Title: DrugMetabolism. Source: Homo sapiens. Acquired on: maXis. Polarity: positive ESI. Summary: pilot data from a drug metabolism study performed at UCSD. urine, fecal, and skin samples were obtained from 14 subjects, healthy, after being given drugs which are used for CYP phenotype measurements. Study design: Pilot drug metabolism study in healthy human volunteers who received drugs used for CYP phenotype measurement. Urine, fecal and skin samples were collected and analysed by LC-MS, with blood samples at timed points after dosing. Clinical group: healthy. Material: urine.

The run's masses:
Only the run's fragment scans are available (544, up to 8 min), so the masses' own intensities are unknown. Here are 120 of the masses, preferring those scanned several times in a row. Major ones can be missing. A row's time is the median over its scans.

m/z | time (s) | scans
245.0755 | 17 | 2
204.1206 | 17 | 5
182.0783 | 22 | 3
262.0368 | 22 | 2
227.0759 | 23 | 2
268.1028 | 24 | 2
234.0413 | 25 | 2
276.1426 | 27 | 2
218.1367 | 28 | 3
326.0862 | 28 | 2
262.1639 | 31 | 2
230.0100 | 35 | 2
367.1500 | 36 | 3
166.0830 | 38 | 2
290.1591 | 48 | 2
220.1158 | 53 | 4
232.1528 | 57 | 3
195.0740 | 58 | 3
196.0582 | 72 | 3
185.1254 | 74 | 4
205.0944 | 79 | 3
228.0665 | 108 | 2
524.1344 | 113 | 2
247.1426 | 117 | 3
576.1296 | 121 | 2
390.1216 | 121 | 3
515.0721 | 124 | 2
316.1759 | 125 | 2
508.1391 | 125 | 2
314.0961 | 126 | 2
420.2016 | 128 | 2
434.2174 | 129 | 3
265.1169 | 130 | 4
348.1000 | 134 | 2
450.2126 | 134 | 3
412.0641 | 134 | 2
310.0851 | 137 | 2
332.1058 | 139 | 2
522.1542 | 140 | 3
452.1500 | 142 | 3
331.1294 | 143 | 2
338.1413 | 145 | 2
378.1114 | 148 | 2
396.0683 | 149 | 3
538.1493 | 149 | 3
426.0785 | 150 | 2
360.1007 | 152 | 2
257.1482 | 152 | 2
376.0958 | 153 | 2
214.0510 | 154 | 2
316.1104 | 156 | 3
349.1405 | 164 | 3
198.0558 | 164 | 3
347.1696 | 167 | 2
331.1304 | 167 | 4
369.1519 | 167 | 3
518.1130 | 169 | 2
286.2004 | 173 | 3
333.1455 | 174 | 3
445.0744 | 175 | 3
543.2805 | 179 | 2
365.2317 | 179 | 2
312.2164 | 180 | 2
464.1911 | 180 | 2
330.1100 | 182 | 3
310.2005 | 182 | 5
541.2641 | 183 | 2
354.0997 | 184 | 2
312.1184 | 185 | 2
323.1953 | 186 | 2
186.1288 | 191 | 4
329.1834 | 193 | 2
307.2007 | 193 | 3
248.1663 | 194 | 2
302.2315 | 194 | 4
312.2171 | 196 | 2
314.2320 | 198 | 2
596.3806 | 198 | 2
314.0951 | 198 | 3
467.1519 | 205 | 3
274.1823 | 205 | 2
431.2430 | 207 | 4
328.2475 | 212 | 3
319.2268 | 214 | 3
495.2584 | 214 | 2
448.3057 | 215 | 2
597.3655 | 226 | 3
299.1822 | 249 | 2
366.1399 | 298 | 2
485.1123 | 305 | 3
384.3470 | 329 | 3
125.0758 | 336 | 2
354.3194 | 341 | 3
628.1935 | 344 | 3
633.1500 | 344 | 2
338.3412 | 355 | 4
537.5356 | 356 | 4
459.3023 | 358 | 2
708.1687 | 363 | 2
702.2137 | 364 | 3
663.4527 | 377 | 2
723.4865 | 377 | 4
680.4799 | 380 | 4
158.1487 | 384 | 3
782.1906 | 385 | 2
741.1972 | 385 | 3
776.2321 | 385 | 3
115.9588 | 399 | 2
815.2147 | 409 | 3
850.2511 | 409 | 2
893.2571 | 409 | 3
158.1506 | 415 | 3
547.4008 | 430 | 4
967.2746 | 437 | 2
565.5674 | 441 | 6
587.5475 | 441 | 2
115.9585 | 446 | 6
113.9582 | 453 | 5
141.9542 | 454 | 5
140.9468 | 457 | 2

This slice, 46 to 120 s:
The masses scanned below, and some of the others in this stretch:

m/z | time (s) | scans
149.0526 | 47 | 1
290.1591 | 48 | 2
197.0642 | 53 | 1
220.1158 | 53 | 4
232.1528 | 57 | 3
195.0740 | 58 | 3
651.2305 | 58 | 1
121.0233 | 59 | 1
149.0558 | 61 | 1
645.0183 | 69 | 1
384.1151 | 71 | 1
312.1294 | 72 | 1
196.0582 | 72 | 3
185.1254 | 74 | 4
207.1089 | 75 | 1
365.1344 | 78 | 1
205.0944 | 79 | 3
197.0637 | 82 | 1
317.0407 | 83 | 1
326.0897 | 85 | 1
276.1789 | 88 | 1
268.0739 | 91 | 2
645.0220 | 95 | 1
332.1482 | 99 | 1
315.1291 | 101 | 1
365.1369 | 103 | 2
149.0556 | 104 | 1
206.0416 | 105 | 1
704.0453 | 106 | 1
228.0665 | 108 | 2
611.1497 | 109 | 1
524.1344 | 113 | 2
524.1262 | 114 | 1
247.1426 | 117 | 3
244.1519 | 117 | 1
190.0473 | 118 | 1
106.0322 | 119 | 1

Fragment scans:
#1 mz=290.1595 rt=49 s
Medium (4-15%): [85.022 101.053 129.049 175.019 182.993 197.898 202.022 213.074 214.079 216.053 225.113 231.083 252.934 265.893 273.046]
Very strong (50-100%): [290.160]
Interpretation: The ion is C13H24NO6+. A better scan would help confirm this.

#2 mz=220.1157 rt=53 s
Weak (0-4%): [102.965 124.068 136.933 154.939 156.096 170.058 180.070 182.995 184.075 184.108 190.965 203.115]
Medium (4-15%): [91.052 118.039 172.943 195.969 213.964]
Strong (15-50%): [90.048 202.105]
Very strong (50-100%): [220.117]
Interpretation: The ion is C9H18NO5+. A better scan would help confirm this.

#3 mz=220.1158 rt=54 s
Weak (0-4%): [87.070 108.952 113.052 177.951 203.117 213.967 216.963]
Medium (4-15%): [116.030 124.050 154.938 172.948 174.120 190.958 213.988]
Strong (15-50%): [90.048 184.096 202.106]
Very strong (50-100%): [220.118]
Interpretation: The ion is C9H18NO5+. A better scan would help confirm this.

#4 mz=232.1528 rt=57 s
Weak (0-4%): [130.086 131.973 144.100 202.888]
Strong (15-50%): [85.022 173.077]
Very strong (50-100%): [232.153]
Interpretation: The ion is C11H22NO4+.

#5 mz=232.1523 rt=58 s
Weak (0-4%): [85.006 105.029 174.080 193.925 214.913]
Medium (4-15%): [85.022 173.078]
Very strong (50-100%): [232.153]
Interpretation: The ion is C11H22NO4+. A better scan would help confirm this.

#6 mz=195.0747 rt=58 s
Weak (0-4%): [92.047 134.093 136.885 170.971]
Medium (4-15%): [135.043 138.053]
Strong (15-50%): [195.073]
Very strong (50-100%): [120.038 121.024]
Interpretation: The ion is C9H11N2O3+. A better scan would help confirm this. Some main peaks are unassigned, so the spectrum may be mixed.

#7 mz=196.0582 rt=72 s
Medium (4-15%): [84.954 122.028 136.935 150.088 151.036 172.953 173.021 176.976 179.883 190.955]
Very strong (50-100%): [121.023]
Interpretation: The ion is C9H10NO4+. A better scan would help confirm this. Some main peaks are unassigned, so the spectrum may be mixed.

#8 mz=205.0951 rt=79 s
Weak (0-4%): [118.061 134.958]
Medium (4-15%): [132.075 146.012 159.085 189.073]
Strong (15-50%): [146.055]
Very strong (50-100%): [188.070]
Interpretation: Tentatively Tryptophan, NC(Cc1c[nH]c2ccccc12)C(=O)O (C11H12N2O2, [M+H]+). A better scan would help confirm this.
Assigned peaks:
- 188.070 C11H10NO2+ loss of NH3
Candidates for C11H12N2O2 [M+H]+, with the chance of each:
- Tryptophan, NC(Cc1c[nH]c2ccccc12)C(=O)O: 0.52
- 2-(1H-indol-3-ylmethylamino)acetic acid, O=C(O)CNCc1c[nH]c2ccccc12: 0.13
- not listed: 0.35

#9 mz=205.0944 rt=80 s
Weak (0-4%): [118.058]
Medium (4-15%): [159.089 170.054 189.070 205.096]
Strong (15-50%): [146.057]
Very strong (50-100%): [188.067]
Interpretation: Neutral losses: NH3 to 188.067. Ranked ion formulas (unconfirmed): C9H12F3N2+, score 0.22; C9H14N2NaO2+, score 0.19.

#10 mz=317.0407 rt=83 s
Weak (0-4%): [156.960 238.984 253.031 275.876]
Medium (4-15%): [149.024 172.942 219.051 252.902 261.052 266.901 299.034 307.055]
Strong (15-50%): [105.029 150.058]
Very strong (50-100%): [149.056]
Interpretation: Ranked ion formulas (unconfirmed): C6H15N4O7P2+, score 0.11.

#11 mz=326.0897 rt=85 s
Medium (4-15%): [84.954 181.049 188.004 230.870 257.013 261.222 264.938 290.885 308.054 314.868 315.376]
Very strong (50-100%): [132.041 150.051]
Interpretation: Best ion formula, uncertain: C14H16NO8+. A better scan would help confirm this.
Assigned peaks:
- 181.049 C9H9O4+

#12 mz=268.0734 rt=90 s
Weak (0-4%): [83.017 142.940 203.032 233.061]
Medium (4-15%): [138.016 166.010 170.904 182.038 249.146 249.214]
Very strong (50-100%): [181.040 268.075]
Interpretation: Tentatively COc1ccc2nc(SCC(N)C(=O)O)[nH]c2c1 (C11H13N3O3S, [M+H]+). A better scan would help confirm this.
Assigned peaks:
- 182.038 C7H8N3OS+ loss of C4H6O2
- 268.075 C11H14N3O3S+ (precursor)
Candidates for C11H13N3O3S [M+H]+, with the chance of each:
- COc1ccc2nc(SCC(N)C(=O)O)[nH]c2c1: 0.66
- not listed: 0.34

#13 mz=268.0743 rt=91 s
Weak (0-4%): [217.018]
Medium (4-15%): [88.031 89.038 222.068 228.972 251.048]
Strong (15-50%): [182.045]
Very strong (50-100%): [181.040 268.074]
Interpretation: Tentatively COc1ccc2nc(SCC(N)C(=O)O)[nH]c2c1 (C11H13N3O3S, [M+H]+).
Assigned peaks:
- 89.038 C7H5+
- 222.068 C10H12N3OS+ loss of CH2O2
- 251.048 C11H11N2O3S+ loss of NH3
- 268.074 C11H14N3O3S+ (precursor)
Candidates for C11H13N3O3S [M+H]+, with the chance of each:
- COc1ccc2nc(SCC(N)C(=O)O)[nH]c2c1: 0.70
- not listed: 0.30

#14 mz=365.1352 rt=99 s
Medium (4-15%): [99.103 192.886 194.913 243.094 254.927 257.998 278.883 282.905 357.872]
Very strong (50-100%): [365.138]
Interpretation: Best ion formula, uncertain: C20H22NaO5+. Another ion of the same compound would help confirm this.

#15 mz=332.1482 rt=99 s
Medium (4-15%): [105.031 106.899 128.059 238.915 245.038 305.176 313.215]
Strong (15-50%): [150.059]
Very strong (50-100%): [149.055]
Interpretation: Best ion formula, uncertain: C18H22NO5+. A better scan would help confirm this. Some main peaks are unassigned, so the spectrum may be mixed.

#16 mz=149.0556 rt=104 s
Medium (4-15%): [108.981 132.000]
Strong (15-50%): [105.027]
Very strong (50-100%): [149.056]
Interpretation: Best ion formula, uncertain: C7H10NaO2+. A better scan would help confirm this.

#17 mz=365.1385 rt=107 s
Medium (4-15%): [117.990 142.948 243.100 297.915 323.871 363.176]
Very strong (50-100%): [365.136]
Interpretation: The ion is C20H22NaO5+. Another ion of the same compound would help confirm this.

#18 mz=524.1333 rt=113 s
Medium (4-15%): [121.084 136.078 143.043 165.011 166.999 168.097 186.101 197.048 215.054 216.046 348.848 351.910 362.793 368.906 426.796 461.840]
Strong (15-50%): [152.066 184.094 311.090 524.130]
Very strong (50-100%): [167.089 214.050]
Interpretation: Low-mass fragments fit 143.043 C5H7N2O3+, 121.084 C5H13O3+. Ranked ion formulas (unconfirmed): C22H26N3O10S+, score 0.08.

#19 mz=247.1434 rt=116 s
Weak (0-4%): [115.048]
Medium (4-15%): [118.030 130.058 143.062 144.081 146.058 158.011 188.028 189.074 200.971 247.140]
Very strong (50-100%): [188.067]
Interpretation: The ion is C14H19N2O2+. A better scan would help confirm this. Some main peaks are unassigned, so the spectrum may be mixed.

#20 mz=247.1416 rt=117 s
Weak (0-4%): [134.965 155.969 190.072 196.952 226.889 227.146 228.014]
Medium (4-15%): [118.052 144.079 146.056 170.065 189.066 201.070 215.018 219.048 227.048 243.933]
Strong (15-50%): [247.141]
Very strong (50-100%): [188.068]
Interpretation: The ion is C14H19N2O2+. A better scan would help confirm this.
Assigned peaks:
- 144.079 C10H10N+
- 188.068 C11H10NO2+ loss of C3H9N
- 189.066 C10H9N2O2+ loss of C4H10
- 247.141 C14H19N2O2+ (precursor)

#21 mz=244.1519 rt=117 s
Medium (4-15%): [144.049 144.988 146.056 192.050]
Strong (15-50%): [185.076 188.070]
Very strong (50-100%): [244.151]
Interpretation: Best ion formula, uncertain: C12H22NO4+. A better scan would help confirm this.

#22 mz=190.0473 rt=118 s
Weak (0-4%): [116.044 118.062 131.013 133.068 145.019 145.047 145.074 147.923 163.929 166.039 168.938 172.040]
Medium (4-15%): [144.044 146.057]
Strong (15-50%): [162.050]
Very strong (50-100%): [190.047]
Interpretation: Neutral losses: CO2 to 146.057. Ranked ion formulas (unconfirmed): C8H9NNaO3+, score 0.11.

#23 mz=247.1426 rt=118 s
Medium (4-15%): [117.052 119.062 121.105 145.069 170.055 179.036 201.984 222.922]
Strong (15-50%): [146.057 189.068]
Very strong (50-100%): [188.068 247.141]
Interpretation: Best ion formula, uncertain: C14H19N2O2+. A better scan would help confirm this.
Assigned peaks:
- 188.068 C11H10NO2+ loss of C3H9N
- 247.141 C14H19N2O2+ (precursor)

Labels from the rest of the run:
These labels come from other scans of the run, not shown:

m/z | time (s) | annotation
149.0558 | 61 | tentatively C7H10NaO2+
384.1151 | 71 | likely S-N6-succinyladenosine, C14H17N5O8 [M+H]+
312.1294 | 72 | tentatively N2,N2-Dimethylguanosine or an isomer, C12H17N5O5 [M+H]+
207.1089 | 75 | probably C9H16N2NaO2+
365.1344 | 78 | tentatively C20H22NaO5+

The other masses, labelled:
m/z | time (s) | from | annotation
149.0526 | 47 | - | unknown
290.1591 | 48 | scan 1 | probably C13H24NO6+
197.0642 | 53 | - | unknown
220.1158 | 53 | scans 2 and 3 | probably C9H18NO5+
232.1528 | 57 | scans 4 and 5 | probably C11H22NO4+
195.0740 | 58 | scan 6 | probably C9H11N2O3+ (the spectrum may be mixed)
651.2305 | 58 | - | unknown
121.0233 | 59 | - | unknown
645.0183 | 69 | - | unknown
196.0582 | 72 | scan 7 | probably C9H10NO4+ (the spectrum may be mixed)
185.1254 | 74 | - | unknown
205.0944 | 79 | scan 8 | tentatively Tryptophan, C11H12N2O2 [M+H]+
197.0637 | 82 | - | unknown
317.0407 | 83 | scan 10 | unknown
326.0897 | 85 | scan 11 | tentatively C14H16NO8+
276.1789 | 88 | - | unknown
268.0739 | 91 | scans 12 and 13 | tentatively COc1ccc2nc(SCC(N)C(=O)O)[nH]c2c1, C11H13N3O3S [M+H]+
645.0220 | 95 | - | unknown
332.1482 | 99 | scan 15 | tentatively C18H22NO5+ (the spectrum may be mixed)
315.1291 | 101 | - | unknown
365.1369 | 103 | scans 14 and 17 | tentatively C20H22NaO5+
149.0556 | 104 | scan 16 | tentatively C7H10NaO2+
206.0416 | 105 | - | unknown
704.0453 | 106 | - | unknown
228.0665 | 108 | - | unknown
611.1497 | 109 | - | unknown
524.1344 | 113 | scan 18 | unknown
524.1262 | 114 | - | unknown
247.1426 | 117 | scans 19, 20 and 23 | probably C14H19N2O2+ (the spectrum may be mixed)
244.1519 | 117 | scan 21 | tentatively C12H22NO4+
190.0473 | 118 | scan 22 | unknown
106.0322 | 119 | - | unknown